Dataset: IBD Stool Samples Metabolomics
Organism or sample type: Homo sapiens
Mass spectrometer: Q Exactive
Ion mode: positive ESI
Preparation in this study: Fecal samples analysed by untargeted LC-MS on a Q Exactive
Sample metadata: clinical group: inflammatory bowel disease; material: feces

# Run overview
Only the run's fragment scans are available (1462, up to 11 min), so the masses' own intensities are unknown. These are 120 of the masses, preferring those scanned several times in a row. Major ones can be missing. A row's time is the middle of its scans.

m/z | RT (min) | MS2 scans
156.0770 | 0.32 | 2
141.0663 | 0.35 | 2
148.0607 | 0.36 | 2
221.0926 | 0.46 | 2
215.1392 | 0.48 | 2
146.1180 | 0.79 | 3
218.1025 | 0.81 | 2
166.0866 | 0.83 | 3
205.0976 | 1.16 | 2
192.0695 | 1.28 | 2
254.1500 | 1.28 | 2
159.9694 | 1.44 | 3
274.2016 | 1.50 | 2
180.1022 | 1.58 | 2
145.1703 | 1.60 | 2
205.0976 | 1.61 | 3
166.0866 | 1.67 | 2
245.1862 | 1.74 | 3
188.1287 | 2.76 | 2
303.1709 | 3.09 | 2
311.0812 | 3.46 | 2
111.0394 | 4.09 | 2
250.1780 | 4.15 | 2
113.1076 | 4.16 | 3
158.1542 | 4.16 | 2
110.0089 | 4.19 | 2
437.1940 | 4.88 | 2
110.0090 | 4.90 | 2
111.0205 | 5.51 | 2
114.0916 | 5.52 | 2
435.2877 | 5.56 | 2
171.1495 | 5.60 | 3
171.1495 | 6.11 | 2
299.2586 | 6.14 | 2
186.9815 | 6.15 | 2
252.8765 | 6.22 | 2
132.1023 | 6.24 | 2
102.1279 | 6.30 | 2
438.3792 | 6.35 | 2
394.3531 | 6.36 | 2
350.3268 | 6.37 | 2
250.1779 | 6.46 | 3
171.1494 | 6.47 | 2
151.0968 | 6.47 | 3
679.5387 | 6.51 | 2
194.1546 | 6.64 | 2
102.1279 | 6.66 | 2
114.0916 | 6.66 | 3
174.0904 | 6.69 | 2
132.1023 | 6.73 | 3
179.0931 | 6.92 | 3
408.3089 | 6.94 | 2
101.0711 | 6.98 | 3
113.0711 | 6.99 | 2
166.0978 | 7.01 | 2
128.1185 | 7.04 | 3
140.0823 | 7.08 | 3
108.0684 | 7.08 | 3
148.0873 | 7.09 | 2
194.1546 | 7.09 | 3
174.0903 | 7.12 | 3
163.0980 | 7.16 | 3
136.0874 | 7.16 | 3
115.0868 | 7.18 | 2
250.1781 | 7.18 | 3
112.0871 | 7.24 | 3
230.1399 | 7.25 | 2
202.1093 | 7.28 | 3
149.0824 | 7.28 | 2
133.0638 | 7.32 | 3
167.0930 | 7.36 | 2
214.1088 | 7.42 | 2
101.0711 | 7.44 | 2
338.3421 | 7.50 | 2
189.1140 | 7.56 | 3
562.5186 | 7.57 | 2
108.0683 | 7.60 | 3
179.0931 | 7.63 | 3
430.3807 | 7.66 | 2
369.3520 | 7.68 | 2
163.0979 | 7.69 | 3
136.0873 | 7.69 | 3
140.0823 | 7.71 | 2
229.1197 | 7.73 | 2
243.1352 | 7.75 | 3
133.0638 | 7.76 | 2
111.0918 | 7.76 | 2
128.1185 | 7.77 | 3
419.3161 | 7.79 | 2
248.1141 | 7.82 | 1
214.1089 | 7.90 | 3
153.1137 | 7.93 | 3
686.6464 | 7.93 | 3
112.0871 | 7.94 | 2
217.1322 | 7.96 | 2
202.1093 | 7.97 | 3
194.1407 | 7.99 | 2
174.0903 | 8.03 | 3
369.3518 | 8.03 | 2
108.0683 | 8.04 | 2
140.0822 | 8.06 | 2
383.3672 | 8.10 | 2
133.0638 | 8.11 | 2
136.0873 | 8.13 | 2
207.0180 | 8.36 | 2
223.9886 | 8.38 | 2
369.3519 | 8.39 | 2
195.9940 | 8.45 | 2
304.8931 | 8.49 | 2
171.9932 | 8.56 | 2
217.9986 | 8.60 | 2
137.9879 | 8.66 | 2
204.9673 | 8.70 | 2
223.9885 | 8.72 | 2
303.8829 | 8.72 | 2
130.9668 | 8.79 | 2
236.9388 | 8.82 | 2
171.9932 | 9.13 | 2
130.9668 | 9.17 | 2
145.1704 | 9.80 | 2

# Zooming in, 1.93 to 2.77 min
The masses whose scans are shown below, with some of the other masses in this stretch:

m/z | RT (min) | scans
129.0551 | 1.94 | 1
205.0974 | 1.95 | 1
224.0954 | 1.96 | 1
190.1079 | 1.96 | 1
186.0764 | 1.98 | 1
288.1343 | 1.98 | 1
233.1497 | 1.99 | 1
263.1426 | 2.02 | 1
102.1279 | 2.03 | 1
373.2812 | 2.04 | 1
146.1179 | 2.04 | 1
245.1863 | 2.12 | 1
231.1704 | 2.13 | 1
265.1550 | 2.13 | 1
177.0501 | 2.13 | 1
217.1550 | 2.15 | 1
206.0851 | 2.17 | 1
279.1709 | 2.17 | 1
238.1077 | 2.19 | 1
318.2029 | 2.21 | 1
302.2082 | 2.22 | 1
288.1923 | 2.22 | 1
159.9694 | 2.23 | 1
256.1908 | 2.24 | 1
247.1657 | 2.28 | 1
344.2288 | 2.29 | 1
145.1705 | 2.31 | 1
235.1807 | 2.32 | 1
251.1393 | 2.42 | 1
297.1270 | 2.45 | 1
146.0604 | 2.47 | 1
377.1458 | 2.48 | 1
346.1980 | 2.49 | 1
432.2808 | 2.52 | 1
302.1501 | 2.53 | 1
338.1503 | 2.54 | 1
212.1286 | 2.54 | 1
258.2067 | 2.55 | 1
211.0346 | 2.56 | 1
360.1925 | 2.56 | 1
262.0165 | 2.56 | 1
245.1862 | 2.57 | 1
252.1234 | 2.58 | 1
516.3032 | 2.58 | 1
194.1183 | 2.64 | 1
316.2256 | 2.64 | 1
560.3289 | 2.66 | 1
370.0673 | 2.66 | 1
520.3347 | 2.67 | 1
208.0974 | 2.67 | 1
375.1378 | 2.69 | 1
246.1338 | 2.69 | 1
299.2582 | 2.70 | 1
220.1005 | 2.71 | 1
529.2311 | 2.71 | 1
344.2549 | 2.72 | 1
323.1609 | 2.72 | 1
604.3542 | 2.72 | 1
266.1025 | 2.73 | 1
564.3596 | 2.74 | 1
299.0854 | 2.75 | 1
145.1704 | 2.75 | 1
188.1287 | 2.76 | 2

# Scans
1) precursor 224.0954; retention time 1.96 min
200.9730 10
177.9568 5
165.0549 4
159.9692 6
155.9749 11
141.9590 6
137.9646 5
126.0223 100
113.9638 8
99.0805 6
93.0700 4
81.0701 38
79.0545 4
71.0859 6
Ion C8H18NO4S+, likely [M+H]+ of C8H17NO4S; structure open. Confidence 0.94.
Assigned peaks: 71.0859: C5H11+ | 81.0701: C6H9+ | 93.0700: C7H9+ | 99.0805: C6H11O+ | 126.0223: C2H8NO3S+ (C6H10O lost)

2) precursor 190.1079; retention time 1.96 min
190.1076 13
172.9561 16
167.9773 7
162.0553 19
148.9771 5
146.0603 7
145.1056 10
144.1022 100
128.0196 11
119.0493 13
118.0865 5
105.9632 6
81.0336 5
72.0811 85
The ion is C8H16NO4+. Confidence 1.00.
Assigned peaks: 72.0811: C4H10N+ | 81.0336: C5H5O+ | 118.0865: C5H12NO2+ (C3H4O2 lost) | 119.0493: C8H7O+ | 144.1022: C7H14NO2+ (CH2O2 lost) | 190.1076: precursor

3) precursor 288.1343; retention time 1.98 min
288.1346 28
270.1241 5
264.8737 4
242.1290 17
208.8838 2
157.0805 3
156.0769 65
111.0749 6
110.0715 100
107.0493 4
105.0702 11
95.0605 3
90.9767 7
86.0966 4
The ion is C15H18N3O3+. Confidence 0.99. Class: Carboxylic acids and derivatives.
Assigned peaks: 105.0702: C8H9+ | 110.0715: C5H8N3+ | 156.0769: C6H10N3O2+ | 242.1290: C14H16N3O+ (CH2O2 lost) | 270.1241: C15H16N3O2+ (H2O lost) | 288.1346: precursor

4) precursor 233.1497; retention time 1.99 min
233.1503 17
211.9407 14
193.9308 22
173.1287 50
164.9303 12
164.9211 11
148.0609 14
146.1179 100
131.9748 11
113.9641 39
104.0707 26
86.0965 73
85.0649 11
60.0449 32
Ion C10H21N2O4+, likely [M+H]+ of C10H20N2O4; structure open. Confidence 0.95.
Assigned peaks: 60.0449: C2H6NO+ | 85.0649: C5H9O+ | 86.0965: C5H12N+ | 104.0707: C4H10NO2+ | 146.1179: C7H16NO2+ (C3H5NO2 lost) | 148.0609: C5H10NO4+ (C5H11N lost) | 173.1287: C8H17N2O2+ (C2H4O2 lost) | 233.1503: precursor

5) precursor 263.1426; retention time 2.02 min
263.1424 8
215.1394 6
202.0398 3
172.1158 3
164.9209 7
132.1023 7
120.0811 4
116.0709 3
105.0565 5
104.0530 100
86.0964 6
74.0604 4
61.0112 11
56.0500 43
Ion C11H23N2O3S+, likely [M+H]+ of C11H22N2O3S; structure open. Confidence 0.98. Class: Carboxylic acids and derivatives.
Assigned peaks: 56.0500: C3H6N+ | 61.0112: C2H5S+ | 86.0964: C5H12N+ | 104.0530: C4H10NS+ | 120.0811: C8H10N+ | 132.1023: C6H14NO2+ | 215.1394: C10H19N2O3+ (CH4S lost) | 263.1424: precursor

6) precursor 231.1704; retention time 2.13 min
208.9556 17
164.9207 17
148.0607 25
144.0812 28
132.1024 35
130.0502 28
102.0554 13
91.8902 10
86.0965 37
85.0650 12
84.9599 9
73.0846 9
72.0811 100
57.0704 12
Ion C11H23N2O3+, likely [M+H]+ of C11H22N2O3; structure open. Confidence 0.92.
Assigned peaks: 57.0704: C4H9+ | 72.0811: C4H10N+ | 85.0650: C5H9O+ | 86.0965: C5H12N+ | 102.0554: C4H8NO2+ | 130.0502: C5H8NO3+ | 132.1024: C6H14NO2+ (C5H9NO lost)

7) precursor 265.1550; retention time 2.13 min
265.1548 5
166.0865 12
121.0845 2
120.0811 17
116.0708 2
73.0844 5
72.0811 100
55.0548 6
[M+H]+, C14H20N2O3, CC(C)C(N)C(=O)NC(Cc1ccccc1)C(=O)O, Valylphenylalanine [level 2].
Assigned peaks: 55.0548: C4H7+ | 72.0811: C4H10N+ valine immonium | 116.0708: C5H10NO2+ | 120.0811: C8H10N+ phenylalanine immonium | 166.0865: C9H12NO2+ (C5H9NO lost) | 265.1548: precursor

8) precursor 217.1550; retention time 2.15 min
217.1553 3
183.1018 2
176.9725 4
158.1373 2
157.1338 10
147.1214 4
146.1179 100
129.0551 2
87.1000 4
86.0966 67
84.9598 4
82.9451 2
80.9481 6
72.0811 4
Ion C10H21N2O3+, likely [M+H]+ of C10H20N2O3; structure open. Confidence 0.97.
Assigned peaks: 86.0966: C5H12N+ | 146.1179: C7H16NO2+ (C3H5NO lost) | 157.1338: C8H17N2O+ (C2H4O2 lost) | 217.1553: precursor

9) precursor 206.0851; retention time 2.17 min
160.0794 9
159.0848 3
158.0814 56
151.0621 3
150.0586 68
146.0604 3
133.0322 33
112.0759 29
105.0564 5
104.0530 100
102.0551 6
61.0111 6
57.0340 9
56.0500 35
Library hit: CCC(=O)NC(CCSC)C(=O)O; C8H15NO3S; [M+H]+.
Assigned peaks: 56.0500: C3H6N+ | 57.0340: C3H5O+ | 61.0111: C2H5S+ | 102.0551: C4H8NO2+ | 104.0530: C4H10NS+ | 112.0759: C6H10NO+ (C2H6O2S lost) | 133.0322: C5H9O2S+ (C3H7NO lost) | 150.0586: C5H12NO2S+ (C3H4O lost) | 158.0814: C7H12NO3+ (CH4S lost) | 160.0794: C7H14NOS+ (CH2O2 lost)

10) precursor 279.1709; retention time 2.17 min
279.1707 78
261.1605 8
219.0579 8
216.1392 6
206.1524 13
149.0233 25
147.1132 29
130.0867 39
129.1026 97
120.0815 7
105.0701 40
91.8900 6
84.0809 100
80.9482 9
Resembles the [M+H]+ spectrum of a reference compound (NCCCCC(NC(=O)Cc1ccccc1)C(=O)O, m/z 265.1547); the precursor differs by +CH2. That gives C15H22N2O3 ([M+H]+). Suggests one more CH2 (methylated form or homolog). The link is tentative.
Assigned peaks: 84.0809: C5H10N+ | 105.0701: C8H9+ | 129.1026: C6H13N2O+ | 130.0867: C6H12NO2+ | 147.1132: C6H15N2O2+ | 216.1392: C14H18NO+ (CH5NO2 lost) | 261.1605: C15H21N2O2+ (H2O lost) | 279.1707: precursor

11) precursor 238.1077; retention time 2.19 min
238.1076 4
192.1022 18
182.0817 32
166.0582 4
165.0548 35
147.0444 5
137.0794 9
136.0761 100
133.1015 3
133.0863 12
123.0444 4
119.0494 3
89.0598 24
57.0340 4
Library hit: CCC(=O)NC(Cc1ccc(O)cc1)C(=O)O; C12H15NO4; [M+H]+.
Assigned peaks: 57.0340: C3H5O+ | 89.0598: C4H9O2+ | 119.0494: C8H7O+ | 123.0444: C7H7O2+ | 133.0863: C6H13O3+ | 136.0761: C8H10NO+ tyrosine immonium | 147.0444: C9H7O2+ (C3H9NO2 lost) | 165.0548: C9H9O3+ (C3H7NO lost) | 182.0817: C9H12NO3+ (C3H4O lost) | 192.1022: C11H14NO2+ (CH2O2 lost) | 238.1076: precursor

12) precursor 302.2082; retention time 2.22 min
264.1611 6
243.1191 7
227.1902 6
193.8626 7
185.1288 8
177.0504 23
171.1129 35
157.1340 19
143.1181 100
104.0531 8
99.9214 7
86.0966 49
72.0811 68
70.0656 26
Ion C14H28N3O4+, likely [M+H]+ of C14H27N3O4; structure open. Confidence 0.96.
Assigned peaks: 70.0656: C4H8N+ | 72.0811: C4H10N+ | 86.0966: C5H12N+ | 143.1181: C7H15N2O+ | 157.1340: C8H17N2O+ | 171.1129: C8H15N2O2+ | 185.1288: C9H17N2O2+
Possible structures for C14H27N3O4 [M+H]+ (probability): Ala-Val-Ile, CCC(C)C(NC(=O)C(NC(=O)C(C)N)C(C)C)C(=O)O 0.17 | Ala-Val-Leu, CC(C)CC(NC(=O)C(NC(=O)C(C)N)C(C)C)C(=O)O 0.12 | none of these 0.71

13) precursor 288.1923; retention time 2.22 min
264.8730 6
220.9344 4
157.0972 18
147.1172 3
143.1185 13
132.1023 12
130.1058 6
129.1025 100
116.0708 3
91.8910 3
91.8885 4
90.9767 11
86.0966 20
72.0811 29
Ion C13H26N3O4+, likely [M+H]+ of C13H25N3O4; structure open. Confidence 0.98. Class: Carboxylic acids and derivatives.
Assigned peaks: 72.0811: C4H10N+ | 86.0966: C5H12N+ | 129.1025: C6H13N2O+ | 132.1023: C6H14NO2+ | 143.1185: C7H15N2O+ | 157.0972: C7H13N2O2+
Possible structures for C13H25N3O4 [M+H]+ (probability): Gly-Val-Leu, CC(C)CC(NC(=O)C(NC(=O)CN)C(C)C)C(=O)O 0.32 | Gly-Val-Ile, CCC(C)C(NC(=O)C(NC(=O)CN)C(C)C)C(=O)O 0.07 | none of these 0.61

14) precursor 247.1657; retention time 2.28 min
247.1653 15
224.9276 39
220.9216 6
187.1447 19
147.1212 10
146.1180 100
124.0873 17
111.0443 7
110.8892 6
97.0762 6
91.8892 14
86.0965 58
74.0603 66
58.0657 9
Ion C11H23N2O4+, likely [M+H]+ of C11H22N2O4; structure open. Confidence 0.96.
Assigned peaks: 58.0657: C3H8N+ | 74.0603: C3H8NO+ | 86.0965: C5H12N+ | 97.0762: C5H9N2+ | 111.0443: C6H7O2+ | 146.1180: C7H16NO2+ | 187.1447: C9H19N2O2+ (C2H4O2 lost) | 247.1653: precursor
Possible structures for C11H22N2O4 [M+H]+ (probability): COC(=O)C(CC(C)C)NC(=O)C(N)C(C)O (in silico) 0.10 | CCC(C)C(NC(=O)C(N)C(C)O)C(=O)OC (in silico) 0.03 | none of these 0.87

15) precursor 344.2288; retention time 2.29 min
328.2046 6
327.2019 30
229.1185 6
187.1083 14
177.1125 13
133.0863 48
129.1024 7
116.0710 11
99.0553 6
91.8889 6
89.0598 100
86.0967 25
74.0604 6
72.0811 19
The ion is C14H34NO8+. Confidence 1.00.
Assigned peaks: 89.0598: C4H9O2+ | 133.0863: C6H13O3+ | 177.1125: C8H17O4+ | 327.2019: C14H31O8+ (NH3 lost)

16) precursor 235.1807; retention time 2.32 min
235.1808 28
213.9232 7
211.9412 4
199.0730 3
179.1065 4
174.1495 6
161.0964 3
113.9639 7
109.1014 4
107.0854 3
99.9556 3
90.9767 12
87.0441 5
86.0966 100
Ion C14H23N2O+, likely [M+H]+ of C14H22N2O; structure open. Confidence 0.96.
Assigned peaks: 86.0966: C5H12N+ | 235.1808: precursor

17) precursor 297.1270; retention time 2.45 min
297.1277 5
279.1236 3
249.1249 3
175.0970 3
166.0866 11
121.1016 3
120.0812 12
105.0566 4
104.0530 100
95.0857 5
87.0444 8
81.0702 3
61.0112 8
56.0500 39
[M+H]+ of C14H20N2O3S. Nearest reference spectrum H-Met-Phe-OH, CSCCC(N)C(=O)NC(Cc1ccccc1)C(=O)O; the fit is partial, so an isomer is as likely.
Assigned peaks: 56.0500: C3H6N+ | 61.0112: C2H5S+ | 95.0857: C7H11+ | 104.0530: C4H10NS+ | 120.0812: C8H10N+ | 166.0866: C9H12NO2+ | 297.1277: precursor

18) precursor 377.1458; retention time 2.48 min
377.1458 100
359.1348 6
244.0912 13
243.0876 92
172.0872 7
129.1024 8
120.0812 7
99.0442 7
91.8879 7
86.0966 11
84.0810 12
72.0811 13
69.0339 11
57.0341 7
C17H20N4O6, [M+H]+: Riboflavin or an isomer (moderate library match). OC(Cn1c2nc(=O)nc(O)c-2nc2cc(C)c(C)cc21)C(O)C(O)CO.
Assigned peaks: 57.0341: C3H5O+ | 69.0339: C4H5O+ | 99.0442: C5H7O2+ | 172.0872: C10H10N3+ | 359.1348: C17H19N4O5+ (H2O lost) | 377.1458: precursor

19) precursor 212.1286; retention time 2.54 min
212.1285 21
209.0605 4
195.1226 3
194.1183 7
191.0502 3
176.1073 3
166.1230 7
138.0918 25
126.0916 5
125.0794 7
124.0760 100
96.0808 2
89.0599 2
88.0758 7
The ion is C11H18NO3+. Confidence 1.00.
Assigned peaks: 88.0758: C4H10NO+ | 124.0760: C7H10NO+ (C4H8O2 lost) | 126.0916: C7H12NO+ (C4H6O2 lost) | 138.0918: C8H12NO+ (C3H6O2 lost) | 166.1230: C10H16NO+ (CH2O2 lost) | 194.1183: C11H16NO2+ (H2O lost) | 212.1285: precursor

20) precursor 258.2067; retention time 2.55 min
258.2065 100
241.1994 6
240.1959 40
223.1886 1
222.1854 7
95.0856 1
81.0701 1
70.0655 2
Ion C14H28NO3+, likely [M+H]+ of C14H27NO3; structure open. Confidence 0.95.
Assigned peaks: 70.0655: C4H8N+ | 222.1854: C14H24NO+ (2 H2O lost) | 240.1959: C14H26NO2+ (H2O lost) | 258.2065: precursor
Possible structures for C14H27NO3 [M+H]+ (probability): CC1NC(CCCCCCCC(=O)O)CCC1O 0.21 | none of these 0.79

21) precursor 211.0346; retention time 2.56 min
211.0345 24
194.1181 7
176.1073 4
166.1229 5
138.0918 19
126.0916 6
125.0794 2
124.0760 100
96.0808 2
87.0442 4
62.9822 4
Ion formula probably C8H7N2O5+. Possibly formed in the source. Some main peaks are unassigned, so the spectrum may be mixed.

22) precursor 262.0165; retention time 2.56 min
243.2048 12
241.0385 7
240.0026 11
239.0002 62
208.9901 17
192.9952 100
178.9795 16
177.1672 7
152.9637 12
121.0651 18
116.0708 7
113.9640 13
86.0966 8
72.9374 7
No confident match or formula.

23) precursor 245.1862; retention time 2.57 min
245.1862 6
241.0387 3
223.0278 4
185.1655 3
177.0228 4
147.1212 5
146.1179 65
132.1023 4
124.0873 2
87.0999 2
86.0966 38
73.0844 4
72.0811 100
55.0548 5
Ion C12H25N2O3+, likely [M+H]+ of C12H24N2O3; structure open. Confidence 1.00. Class: Carboxylic acids and derivatives.
Assigned peaks: 55.0548: C4H7+ | 72.0811: C4H10N+ | 86.0966: C5H12N+ | 146.1179: C7H16NO2+ (C5H9NO lost) | 245.1862: precursor

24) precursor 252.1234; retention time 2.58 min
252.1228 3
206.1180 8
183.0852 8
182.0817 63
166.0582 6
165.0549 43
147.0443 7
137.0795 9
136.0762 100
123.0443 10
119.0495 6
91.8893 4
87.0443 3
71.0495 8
C13H17NO4, seen as [M+H]+. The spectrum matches Tyr-C4:0, CCCC(=O)NC(Cc1ccc(O)cc1)C(=O)O (MSI level 2).
Assigned peaks: 71.0495: C4H7O+ | 87.0443: C4H7O2+ | 119.0495: C8H7O+ | 123.0443: C7H7O2+ | 136.0762: C8H10NO+ tyrosine immonium | 147.0443: C9H7O2+ | 165.0549: C9H9O3+ (C4H9NO lost) | 182.0817: C9H12NO3+ (C4H6O lost) | 206.1180: C12H16NO2+ (CH2O2 lost) | 252.1228: precursor

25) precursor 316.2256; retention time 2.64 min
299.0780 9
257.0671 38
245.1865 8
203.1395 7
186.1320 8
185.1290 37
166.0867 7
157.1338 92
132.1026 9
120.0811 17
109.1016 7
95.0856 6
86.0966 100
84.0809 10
Fragments with one fitting formula: 166.0867 C9H12NO2+, 132.1026 C6H14NO2+, 120.0811 C8H10N+, 109.1016 C8H13+, 95.0856 C7H11+, 86.0966 C5H12N+, 84.0809 C5H10N+.

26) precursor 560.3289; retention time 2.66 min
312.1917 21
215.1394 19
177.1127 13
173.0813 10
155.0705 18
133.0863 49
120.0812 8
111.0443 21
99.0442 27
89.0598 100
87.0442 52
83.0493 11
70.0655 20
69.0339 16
The ion is C24H50NO13+. Confidence 0.99.
Assigned peaks: 69.0339: C4H5O+ | 83.0493: C5H7O+ | 87.0442: C4H7O2+ | 89.0598: C4H9O2+ | 99.0442: C5H7O2+ | 111.0443: C6H7O2+ | 133.0863: C6H13O3+ | 155.0705: C8H11O3+ | 173.0813: C8H13O4+ | 177.1127: C8H17O4+

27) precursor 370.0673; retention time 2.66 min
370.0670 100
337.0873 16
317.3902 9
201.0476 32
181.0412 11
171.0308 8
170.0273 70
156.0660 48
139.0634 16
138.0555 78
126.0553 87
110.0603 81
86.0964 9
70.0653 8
Ion C15H14F2N3O4S+, likely [M+H]+ of C15H13F2N3O4S; structure open. Confidence 0.96.
Assigned peaks: 70.0653: C4H8N+ | 110.0603: C6H8NO+ | 181.0412: C8H6FN2O2+ | 337.0873: C15H13F2N3O4+• | 370.0670: precursor

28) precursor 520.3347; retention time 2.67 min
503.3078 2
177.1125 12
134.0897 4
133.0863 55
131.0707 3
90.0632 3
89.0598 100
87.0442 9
Putatively undecaethylene glycol (C22H46O12, [M+NH4]+): OCCOCCOCCOCCOCCOCCOCCOCCOCCOCCOCCO.
Assigned peaks: 87.0442: C4H7O2+ | 89.0598: C4H9O2+ | 131.0707: C6H11O3+ | 133.0863: C6H13O3+ | 177.1125: C8H17O4+ | 503.3078: C22H47O12+ (NH3 lost)

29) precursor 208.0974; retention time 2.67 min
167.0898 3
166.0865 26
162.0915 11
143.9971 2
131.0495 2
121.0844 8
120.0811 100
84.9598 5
Level 2: N-acetylphenylalanine | C11H13NO3 | [M+H]+ | CC(=O)NC(Cc1ccccc1)C(=O)O.
Assigned peaks: 120.0811: C8H10N+ phenylalanine immonium | 131.0495: C9H7O+ (C2H7NO2 lost) | 162.0915: C10H12NO+ (CH2O2 lost) | 166.0865: C9H12NO2+ (C2H2O lost)

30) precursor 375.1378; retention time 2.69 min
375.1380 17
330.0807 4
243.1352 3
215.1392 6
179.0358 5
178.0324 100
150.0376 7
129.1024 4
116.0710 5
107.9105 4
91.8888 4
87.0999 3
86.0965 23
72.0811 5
Ion C19H23N2O4S+, likely [M+H]+ of C19H22N2O4S; structure open. Confidence 0.76.
Assigned peaks: 72.0811: C4H10N+ | 86.0965: C5H12N+ | 116.0710: C5H10NO2+ | 150.0376: C8H8NS+ | 178.0324: C9H8NOS+ | 330.0807: C17H16NO4S+ (C2H7N lost) | 375.1380: precursor
Possible structures for C19H22N2O4S [M+H]+ (probability): CN(C)CCN1C(=O)C(O)C(c2ccc(O)c(O)c2)Sc2ccccc21 (in silico) 0.13 | CN(C)CCN1C(=O)C(O)C(c2ccc(O)cc2O)Sc2ccccc21 (in silico) 0.03 | CC(=O)OC1C(=O)N(CCN(C)C)c2ccccc2SC1c1ccco1 (in silico) 0.03 | none of these 0.81

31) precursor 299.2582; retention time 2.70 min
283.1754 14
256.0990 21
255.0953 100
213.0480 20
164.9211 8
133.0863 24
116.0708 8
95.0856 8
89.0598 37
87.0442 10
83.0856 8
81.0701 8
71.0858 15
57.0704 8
Ion formula probably C18H35O3+.

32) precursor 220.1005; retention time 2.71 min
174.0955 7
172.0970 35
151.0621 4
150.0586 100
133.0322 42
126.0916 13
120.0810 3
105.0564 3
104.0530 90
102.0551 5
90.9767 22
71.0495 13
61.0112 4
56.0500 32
Putatively Met-C4:0 (C9H17NO3S, [M+H]+): CCCC(=O)NC(CCSC)C(=O)O.
Assigned peaks: 56.0500: C3H6N+ | 61.0112: C2H5S+ | 71.0495: C4H7O+ | 102.0551: C4H8NO2+ | 104.0530: C4H10NS+ | 126.0916: C7H12NO+ (C2H6O2S lost) | 133.0322: C5H9O2S+ (C4H9NO lost) | 150.0586: C5H12NO2S+ (C4H6O lost) | 172.0970: C8H14NO3+ (CH4S lost) | 174.0955: C8H16NOS+ (CH2O2 lost)

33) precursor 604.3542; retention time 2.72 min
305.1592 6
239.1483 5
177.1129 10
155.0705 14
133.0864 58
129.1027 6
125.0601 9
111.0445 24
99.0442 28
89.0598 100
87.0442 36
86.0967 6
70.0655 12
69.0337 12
The ion is C26H54NO14+. Confidence 0.97.
Assigned peaks: 69.0337: C4H5O+ | 87.0442: C4H7O2+ | 89.0598: C4H9O2+ | 99.0442: C5H7O2+ | 111.0445: C6H7O2+ | 125.0601: C7H9O2+ | 133.0864: C6H13O3+ | 155.0705: C8H11O3+ | 177.1129: C8H17O4+ | 305.1592: C14H25O7+

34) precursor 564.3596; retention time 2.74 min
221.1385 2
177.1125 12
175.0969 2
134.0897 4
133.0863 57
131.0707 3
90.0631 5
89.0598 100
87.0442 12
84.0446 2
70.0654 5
The ion is C24H54NO13+. Confidence 1.00.
Assigned peaks: 87.0442: C4H7O2+ | 89.0598: C4H9O2+ | 133.0863: C6H13O3+ | 177.1125: C8H17O4+

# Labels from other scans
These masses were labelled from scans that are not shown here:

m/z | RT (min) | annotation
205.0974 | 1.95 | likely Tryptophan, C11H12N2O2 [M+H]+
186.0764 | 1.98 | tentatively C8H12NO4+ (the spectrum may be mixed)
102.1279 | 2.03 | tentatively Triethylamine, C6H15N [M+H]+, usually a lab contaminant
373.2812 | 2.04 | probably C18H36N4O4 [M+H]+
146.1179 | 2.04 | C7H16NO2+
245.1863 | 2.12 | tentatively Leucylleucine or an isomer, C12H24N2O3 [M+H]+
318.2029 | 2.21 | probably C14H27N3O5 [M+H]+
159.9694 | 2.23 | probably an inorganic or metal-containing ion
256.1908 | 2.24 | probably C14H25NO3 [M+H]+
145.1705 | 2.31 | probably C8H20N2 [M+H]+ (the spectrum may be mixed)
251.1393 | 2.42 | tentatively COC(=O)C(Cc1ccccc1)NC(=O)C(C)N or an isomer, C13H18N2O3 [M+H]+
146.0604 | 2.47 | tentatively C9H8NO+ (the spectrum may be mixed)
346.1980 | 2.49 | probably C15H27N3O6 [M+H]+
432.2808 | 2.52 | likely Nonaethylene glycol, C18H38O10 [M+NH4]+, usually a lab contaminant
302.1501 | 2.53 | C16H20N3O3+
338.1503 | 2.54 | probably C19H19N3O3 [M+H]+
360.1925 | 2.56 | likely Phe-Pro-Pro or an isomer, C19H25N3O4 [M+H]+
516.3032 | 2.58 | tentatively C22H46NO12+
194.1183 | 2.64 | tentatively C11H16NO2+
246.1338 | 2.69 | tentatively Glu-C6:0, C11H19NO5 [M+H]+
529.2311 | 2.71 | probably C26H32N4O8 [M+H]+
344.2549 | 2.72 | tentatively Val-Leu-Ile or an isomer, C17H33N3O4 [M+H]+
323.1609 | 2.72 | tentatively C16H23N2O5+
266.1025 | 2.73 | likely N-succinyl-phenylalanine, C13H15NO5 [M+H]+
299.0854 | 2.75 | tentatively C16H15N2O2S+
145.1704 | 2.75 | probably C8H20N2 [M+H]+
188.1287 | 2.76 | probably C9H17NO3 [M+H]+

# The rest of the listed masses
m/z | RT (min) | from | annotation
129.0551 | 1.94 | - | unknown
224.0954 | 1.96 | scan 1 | probably C8H17NO4S [M+H]+
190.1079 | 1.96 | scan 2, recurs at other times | C8H16NO4+ (perhaps background, or a peak's tail)
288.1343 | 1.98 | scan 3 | C15H18N3O3+
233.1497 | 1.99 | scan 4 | probably C10H20N2O4 [M+H]+
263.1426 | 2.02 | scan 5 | probably C11H22N2O3S [M+H]+
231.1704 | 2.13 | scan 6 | probably C11H22N2O3 [M+H]+
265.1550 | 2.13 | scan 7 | putatively Valylphenylalanine, C14H20N2O3 [M+H]+
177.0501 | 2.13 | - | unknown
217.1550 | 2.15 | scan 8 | probably C10H20N2O3 [M+H]+
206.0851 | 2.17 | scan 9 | putatively CCC(=O)NC(CCSC)C(=O)O, C8H15NO3S [M+H]+
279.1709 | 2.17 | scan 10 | probably C15H22N2O3 [M+H]+
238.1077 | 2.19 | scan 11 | putatively CCC(=O)NC(Cc1ccc(O)cc1)C(=O)O, C12H15NO4 [M+H]+
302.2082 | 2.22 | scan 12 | probably C14H27N3O4 [M+H]+
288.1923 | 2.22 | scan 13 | probably C13H25N3O4 [M+H]+
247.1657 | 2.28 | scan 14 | probably C11H22N2O4 [M+H]+
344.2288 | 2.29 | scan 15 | C14H34NO8+
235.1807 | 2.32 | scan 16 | probably C14H22N2O [M+H]+
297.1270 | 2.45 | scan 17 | tentatively H-Met-Phe-OH or an isomer, C14H20N2O3S [M+H]+
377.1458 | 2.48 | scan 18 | tentatively Riboflavin or an isomer, C17H20N4O6 [M+H]+
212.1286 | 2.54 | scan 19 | C11H18NO3+
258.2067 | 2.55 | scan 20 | probably C14H27NO3 [M+H]+
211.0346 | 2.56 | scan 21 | tentatively C8H7N2O5+ (the spectrum may be mixed)
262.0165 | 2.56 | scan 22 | unknown
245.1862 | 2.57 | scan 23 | probably C12H24N2O3 [M+H]+
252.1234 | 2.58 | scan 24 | putatively Tyr-C4:0, C13H17NO4 [M+H]+
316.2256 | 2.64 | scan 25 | unknown
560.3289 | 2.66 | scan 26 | C24H50NO13+
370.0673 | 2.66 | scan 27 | probably C15H13F2N3O4S [M+H]+
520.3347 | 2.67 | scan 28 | putatively undecaethylene glycol, C22H46O12 [M+NH4]+, usually a lab contaminant
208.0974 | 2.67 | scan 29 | putatively N-acetylphenylalanine, C11H13NO3 [M+H]+
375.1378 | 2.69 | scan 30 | probably C19H22N2O4S [M+H]+
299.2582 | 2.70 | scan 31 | tentatively C18H35O3+
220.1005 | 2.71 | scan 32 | putatively Met-C4:0, C9H17NO3S [M+H]+
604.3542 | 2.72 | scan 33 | C26H54NO14+
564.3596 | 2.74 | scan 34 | C24H54NO13+